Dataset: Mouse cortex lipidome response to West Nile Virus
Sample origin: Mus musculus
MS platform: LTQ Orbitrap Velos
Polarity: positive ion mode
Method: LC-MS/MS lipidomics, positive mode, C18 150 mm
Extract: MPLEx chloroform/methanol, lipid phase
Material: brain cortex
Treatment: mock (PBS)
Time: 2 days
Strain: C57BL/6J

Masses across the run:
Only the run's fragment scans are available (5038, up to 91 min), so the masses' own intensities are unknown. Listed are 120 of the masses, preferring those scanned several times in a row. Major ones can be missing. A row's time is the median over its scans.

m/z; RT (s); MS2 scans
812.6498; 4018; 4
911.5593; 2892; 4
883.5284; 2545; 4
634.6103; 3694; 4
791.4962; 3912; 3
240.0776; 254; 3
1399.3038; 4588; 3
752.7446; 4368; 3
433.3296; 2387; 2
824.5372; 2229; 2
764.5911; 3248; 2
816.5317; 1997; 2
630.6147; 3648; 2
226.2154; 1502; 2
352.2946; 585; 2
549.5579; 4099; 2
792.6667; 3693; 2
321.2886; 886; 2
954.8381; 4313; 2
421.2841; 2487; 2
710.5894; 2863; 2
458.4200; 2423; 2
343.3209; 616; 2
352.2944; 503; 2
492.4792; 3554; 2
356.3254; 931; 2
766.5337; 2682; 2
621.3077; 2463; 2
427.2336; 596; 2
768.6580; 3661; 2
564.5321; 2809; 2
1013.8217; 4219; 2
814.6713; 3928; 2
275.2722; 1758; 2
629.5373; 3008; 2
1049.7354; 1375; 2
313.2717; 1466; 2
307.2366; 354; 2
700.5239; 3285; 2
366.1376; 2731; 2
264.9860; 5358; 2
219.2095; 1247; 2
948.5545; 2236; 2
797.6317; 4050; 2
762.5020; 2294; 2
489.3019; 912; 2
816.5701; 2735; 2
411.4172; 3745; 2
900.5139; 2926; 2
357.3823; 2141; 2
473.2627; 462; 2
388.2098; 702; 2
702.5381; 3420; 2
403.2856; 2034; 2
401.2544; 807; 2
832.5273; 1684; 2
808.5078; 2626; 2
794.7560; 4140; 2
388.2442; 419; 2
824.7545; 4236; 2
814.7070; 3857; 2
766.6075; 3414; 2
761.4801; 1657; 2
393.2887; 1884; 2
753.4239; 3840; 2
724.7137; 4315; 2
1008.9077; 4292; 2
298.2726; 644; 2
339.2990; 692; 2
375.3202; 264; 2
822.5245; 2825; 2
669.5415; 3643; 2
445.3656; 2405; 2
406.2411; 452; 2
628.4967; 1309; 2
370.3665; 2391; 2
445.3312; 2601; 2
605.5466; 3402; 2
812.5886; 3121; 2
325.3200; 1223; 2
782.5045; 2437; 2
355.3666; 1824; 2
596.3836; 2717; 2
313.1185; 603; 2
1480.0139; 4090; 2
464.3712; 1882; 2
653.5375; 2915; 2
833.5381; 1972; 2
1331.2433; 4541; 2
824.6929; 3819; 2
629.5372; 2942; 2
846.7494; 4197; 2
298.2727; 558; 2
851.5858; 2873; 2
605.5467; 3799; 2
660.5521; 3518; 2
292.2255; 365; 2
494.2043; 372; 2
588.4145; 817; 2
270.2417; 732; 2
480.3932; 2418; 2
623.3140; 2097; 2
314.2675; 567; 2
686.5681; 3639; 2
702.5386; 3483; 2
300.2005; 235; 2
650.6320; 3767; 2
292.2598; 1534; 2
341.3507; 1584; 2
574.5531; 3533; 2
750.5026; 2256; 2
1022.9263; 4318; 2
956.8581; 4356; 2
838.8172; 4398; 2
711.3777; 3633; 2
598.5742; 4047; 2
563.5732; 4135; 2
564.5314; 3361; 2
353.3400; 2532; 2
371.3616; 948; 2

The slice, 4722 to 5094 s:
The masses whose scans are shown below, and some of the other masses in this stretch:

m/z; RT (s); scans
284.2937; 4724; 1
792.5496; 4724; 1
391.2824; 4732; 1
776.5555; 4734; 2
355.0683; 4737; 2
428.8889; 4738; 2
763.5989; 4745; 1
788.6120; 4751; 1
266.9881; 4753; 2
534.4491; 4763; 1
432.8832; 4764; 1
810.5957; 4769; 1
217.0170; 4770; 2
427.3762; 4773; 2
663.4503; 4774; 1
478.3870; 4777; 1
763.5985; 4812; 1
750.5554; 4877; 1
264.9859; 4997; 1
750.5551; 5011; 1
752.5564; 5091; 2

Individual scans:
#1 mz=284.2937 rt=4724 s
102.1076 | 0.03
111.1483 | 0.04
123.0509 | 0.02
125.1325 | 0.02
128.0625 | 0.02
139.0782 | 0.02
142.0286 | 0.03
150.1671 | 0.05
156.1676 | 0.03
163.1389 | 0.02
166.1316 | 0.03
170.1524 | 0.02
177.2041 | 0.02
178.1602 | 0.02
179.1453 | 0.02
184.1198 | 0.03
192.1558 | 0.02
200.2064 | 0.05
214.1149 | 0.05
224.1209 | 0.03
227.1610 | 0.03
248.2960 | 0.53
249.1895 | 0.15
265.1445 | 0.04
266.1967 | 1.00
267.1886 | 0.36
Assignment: Best ion formula, uncertain: C18H38NO+.

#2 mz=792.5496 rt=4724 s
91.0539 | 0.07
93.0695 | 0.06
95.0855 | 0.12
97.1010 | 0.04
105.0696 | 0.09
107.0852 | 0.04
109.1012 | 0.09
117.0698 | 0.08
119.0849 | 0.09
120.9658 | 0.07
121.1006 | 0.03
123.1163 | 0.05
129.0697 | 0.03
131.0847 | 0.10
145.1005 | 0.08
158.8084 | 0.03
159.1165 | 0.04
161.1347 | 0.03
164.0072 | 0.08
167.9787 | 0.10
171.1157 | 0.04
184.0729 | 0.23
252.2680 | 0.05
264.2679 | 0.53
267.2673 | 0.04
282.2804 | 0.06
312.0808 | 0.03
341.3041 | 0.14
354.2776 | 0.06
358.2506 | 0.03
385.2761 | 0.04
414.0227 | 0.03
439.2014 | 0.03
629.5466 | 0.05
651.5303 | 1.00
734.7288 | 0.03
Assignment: Composition C45H79NO8P+; not identified further.
Assigned peaks:
91.0539 = C7H7+
93.0695 = C7H9+
95.0855 = C7H11+
105.0696 = C8H9+
107.0852 = C8H11+
109.1012 = C8H13+
117.0698 = C9H9+
119.0849 = C9H11+
123.1163 = C9H15+
131.0847 = C10H11+
145.1005 = C11H13+
171.1157 = C13H15+
184.0729 = C5H15NO4P+
252.2680 = C17H34N+
264.2679 = C18H34N+
341.3041 = C21H41O3+
354.2776 = C24H36NO+
629.5466 = C41H73O4+

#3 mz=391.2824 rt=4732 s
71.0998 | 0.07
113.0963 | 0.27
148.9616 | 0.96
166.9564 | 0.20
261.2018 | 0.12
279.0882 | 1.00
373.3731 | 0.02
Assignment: Best ion formula, uncertain: C24H39O4+. This scan alone may not settle the call. Some main peaks are unassigned, so the spectrum may be mixed.

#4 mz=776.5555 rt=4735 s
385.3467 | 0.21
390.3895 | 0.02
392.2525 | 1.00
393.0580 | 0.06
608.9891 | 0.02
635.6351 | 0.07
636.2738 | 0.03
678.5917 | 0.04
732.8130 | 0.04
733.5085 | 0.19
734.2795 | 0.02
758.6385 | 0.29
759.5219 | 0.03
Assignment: Best ion formula, uncertain: C45H79NO7P+. This scan alone may not settle the call.

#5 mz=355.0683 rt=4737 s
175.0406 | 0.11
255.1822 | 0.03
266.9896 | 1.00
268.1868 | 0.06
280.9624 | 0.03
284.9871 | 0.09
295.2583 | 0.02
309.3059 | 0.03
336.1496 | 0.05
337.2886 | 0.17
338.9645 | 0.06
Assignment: Reads as siloxane background ion. This scan alone may not settle the call.

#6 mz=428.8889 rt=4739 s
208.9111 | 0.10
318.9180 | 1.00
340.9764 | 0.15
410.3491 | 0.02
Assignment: Composition C9H16Cl6O4P+; not identified further. This scan alone may not settle the call. Some main peaks are unassigned, so the spectrum may be mixed.

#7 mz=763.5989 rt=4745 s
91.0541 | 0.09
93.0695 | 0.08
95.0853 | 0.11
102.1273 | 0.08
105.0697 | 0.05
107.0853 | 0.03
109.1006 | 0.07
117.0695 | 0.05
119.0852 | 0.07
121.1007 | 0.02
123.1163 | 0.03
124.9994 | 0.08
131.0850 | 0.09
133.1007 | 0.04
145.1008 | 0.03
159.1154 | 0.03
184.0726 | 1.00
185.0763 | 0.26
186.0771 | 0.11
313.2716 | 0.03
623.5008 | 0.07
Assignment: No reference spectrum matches. Formula: undetermined. Fragments with one fitting formula: 131.0850 C10H11+, 119.0852 C9H11+, 109.1006 C8H13+, 105.0697 C8H9+, 102.1273 C6H16N+, 95.0853 C7H11+, 93.0695 C7H9+, 91.0541 C7H7+.

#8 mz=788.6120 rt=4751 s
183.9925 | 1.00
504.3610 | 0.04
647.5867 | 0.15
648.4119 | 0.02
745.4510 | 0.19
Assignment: Best ion formula, uncertain: C44H87NO8P+. This scan alone may not settle the call.
Assigned peaks:
183.9925 = C7H5O4P+•

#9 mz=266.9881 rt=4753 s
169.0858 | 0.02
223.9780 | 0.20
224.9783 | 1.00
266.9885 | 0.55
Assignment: Reads as inorganic or metal-containing ion.

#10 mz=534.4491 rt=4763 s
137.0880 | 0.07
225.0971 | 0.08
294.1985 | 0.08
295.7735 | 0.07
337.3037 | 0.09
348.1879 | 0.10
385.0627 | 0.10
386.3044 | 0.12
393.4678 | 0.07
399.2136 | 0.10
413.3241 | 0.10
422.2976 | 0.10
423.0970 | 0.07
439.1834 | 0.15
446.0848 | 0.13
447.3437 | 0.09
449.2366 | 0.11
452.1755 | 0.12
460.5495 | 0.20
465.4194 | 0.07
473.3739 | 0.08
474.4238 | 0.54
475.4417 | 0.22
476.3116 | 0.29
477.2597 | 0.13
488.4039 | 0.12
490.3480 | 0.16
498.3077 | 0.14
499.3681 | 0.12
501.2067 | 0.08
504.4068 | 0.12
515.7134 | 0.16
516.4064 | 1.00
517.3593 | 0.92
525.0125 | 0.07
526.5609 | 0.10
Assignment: Best ion formula, uncertain: C33H60NO4+. This scan alone may not settle the call. Some main peaks are unassigned, so the spectrum may be mixed.

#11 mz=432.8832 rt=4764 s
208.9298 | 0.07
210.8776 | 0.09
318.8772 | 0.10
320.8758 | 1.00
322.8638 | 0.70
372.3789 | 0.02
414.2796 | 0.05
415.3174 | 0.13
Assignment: Reads as inorganic or metal-containing ion. This scan alone may not settle the call.

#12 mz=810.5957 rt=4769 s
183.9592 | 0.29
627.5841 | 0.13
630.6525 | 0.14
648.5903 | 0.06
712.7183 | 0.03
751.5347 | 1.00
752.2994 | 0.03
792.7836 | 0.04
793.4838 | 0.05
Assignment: Best ion formula, uncertain: C46H85NO8P+.

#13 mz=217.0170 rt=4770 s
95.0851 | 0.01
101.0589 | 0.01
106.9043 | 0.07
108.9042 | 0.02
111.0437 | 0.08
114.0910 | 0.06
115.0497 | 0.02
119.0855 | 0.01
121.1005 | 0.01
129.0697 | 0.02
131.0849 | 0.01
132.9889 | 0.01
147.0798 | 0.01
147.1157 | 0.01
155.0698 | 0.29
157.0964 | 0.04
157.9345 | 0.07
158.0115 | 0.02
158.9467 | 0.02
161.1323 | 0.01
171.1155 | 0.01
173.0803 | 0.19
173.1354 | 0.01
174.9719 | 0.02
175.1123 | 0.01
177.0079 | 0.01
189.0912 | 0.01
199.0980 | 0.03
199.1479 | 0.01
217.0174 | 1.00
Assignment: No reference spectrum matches. Formula: undetermined. Fragments with one fitting formula: 111.0437 C6H7O2+.

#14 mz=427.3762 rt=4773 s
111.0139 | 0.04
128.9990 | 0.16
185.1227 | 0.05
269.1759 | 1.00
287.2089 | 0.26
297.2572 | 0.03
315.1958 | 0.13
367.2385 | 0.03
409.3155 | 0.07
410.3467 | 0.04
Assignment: Composition C26H51O4+; not identified further. This scan alone may not settle the call. Some main peaks are unassigned, so the spectrum may be mixed.

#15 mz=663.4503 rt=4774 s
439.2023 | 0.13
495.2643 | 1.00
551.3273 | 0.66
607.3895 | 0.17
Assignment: [M+H]+ of C42H63O4P, probably Tris(2,4-di-tert-butylphenyl)phosphate, CC(C)(C)c1ccc(OP(=O)(Oc2ccc(C(C)(C)C)cc2C(C)(C)C)Oc2ccc(C(C)(C)C)cc2C(C)(C)C)c(C(C)(C)C)c1. Likely class: Organic phosphoric acids and derivatives.
Assigned peaks:
439.2023 = C26H32O4P+
495.2643 = C30H40O4P+
551.3273 = C34H48O4P+
607.3895 = C38H56O4P+
Possible structures for C42H63O4P [M+H]+ (probability):
80% Tris(2,4-di-tert-butylphenyl)phosphate, CC(C)(C)c1ccc(OP(=O)(Oc2ccc(C(C)(C)C)cc2C(C)(C)C)Oc2ccc(C(C)(C)C)cc2C(C)(C)C)c(C(C)(C)C)c1
4% tris(3,5-ditert-butylphenyl) phosphate, CC(C)(C)c1cc(OP(=O)(Oc2cc(C(C)(C)C)cc(C(C)(C)C)c2)Oc2cc(C(C)(C)C)cc(C(C)(C)C)c2)cc(C(C)(C)C)c1
16% other

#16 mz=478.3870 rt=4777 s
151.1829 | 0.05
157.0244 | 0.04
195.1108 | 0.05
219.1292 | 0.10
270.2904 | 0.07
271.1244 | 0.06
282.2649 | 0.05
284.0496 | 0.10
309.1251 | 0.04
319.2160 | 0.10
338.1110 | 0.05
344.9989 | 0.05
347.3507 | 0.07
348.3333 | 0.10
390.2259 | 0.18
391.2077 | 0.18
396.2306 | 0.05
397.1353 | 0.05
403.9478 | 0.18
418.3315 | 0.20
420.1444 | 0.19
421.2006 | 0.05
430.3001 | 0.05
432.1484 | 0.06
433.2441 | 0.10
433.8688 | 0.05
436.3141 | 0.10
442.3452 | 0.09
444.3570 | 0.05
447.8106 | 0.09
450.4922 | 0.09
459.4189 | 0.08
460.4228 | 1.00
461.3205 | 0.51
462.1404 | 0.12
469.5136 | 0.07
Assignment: Best ion formula, uncertain: C29H52NO4+. Some main peaks are unassigned, so the spectrum may be mixed.

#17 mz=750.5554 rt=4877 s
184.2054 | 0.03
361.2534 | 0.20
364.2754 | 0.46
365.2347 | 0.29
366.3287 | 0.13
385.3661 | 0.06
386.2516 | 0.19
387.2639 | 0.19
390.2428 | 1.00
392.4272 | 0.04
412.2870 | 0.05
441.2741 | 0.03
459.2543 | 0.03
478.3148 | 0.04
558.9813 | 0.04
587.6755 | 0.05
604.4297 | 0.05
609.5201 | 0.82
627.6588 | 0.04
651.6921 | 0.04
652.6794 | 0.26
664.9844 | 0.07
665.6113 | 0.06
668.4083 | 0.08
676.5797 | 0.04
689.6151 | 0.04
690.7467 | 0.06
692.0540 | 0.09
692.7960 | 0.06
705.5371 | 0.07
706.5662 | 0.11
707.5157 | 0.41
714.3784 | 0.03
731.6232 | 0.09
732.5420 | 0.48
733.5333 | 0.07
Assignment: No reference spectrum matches. Tentative formulas, best first: C49H72N3O3+ 0.16. Losses from the precursor: CO2 to 706.5662.

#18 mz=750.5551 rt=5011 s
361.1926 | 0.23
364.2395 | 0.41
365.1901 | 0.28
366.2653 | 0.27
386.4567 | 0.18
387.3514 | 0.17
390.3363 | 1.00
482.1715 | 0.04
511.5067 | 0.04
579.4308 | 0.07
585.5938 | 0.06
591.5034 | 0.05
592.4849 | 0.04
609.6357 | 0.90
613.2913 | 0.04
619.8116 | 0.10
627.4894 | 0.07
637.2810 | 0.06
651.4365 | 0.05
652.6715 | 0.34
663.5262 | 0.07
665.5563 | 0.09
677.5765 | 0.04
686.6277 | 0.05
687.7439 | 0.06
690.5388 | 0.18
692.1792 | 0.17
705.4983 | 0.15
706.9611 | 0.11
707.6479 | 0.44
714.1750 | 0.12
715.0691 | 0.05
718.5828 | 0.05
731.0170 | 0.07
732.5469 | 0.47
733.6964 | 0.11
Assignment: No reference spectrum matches. Formula: undetermined. Losses from the precursor: H2O to 732.5469, C2H7N to 705.4983.

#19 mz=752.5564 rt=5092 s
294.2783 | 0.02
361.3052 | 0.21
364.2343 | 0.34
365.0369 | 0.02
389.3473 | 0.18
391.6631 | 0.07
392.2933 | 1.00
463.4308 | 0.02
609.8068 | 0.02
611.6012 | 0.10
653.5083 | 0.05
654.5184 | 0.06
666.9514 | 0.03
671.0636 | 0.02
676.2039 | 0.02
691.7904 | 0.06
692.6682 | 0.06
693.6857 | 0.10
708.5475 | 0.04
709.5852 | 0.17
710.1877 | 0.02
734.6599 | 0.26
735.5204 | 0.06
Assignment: Best ion formula, uncertain: C43H79NO7P+. Likely class: Glycerophospholipids.
Assigned peaks:
654.5184 = C38H73NO5P+

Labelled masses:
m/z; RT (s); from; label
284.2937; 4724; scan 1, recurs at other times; tentatively C18H38NO+ (perhaps background, or a peak's tail)
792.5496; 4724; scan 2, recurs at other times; C45H79NO8P+ (perhaps background, or a peak's tail)
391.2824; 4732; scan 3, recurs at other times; tentatively C24H39O4+ (the spectrum may be mixed) (perhaps background, or a peak's tail)
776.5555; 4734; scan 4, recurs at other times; tentatively C45H79NO7P+ (perhaps background, or a peak's tail)
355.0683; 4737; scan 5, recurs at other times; probably a siloxane background ion (perhaps background, or a peak's tail)
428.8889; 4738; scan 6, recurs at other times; probably C9H16Cl6O4P+ (the spectrum may be mixed) (perhaps background, or a peak's tail)
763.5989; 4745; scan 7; no label
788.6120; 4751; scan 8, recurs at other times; tentatively C44H87NO8P+ (perhaps background, or a peak's tail)
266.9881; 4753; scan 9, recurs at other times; probably an inorganic or metal-containing ion (perhaps background, or a peak's tail)
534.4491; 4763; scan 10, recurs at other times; tentatively C33H60NO4+ (the spectrum may be mixed) (perhaps background, or a peak's tail)
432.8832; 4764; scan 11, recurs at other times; probably an inorganic or metal-containing ion (perhaps background, or a peak's tail)
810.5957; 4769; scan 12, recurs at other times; tentatively C46H85NO8P+ (perhaps background, or a peak's tail)
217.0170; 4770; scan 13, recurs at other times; no label (perhaps background, or a peak's tail)
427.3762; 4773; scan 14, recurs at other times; probably C26H51O4+ (the spectrum may be mixed) (perhaps background, or a peak's tail)
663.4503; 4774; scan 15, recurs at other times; likely Tris(2,4-di-tert-butylphenyl)phosphate, C42H63O4P [M+H]+, usually a lab contaminant (perhaps background, or a peak's tail)
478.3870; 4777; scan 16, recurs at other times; tentatively C29H52NO4+ (the spectrum may be mixed) (perhaps background, or a peak's tail)
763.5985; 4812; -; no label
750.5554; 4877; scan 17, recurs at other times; no label (perhaps background, or a peak's tail)
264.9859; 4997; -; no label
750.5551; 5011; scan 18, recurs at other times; no label (perhaps background, or a peak's tail)
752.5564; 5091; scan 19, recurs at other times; tentatively C43H79NO7P+ (perhaps background, or a peak's tail)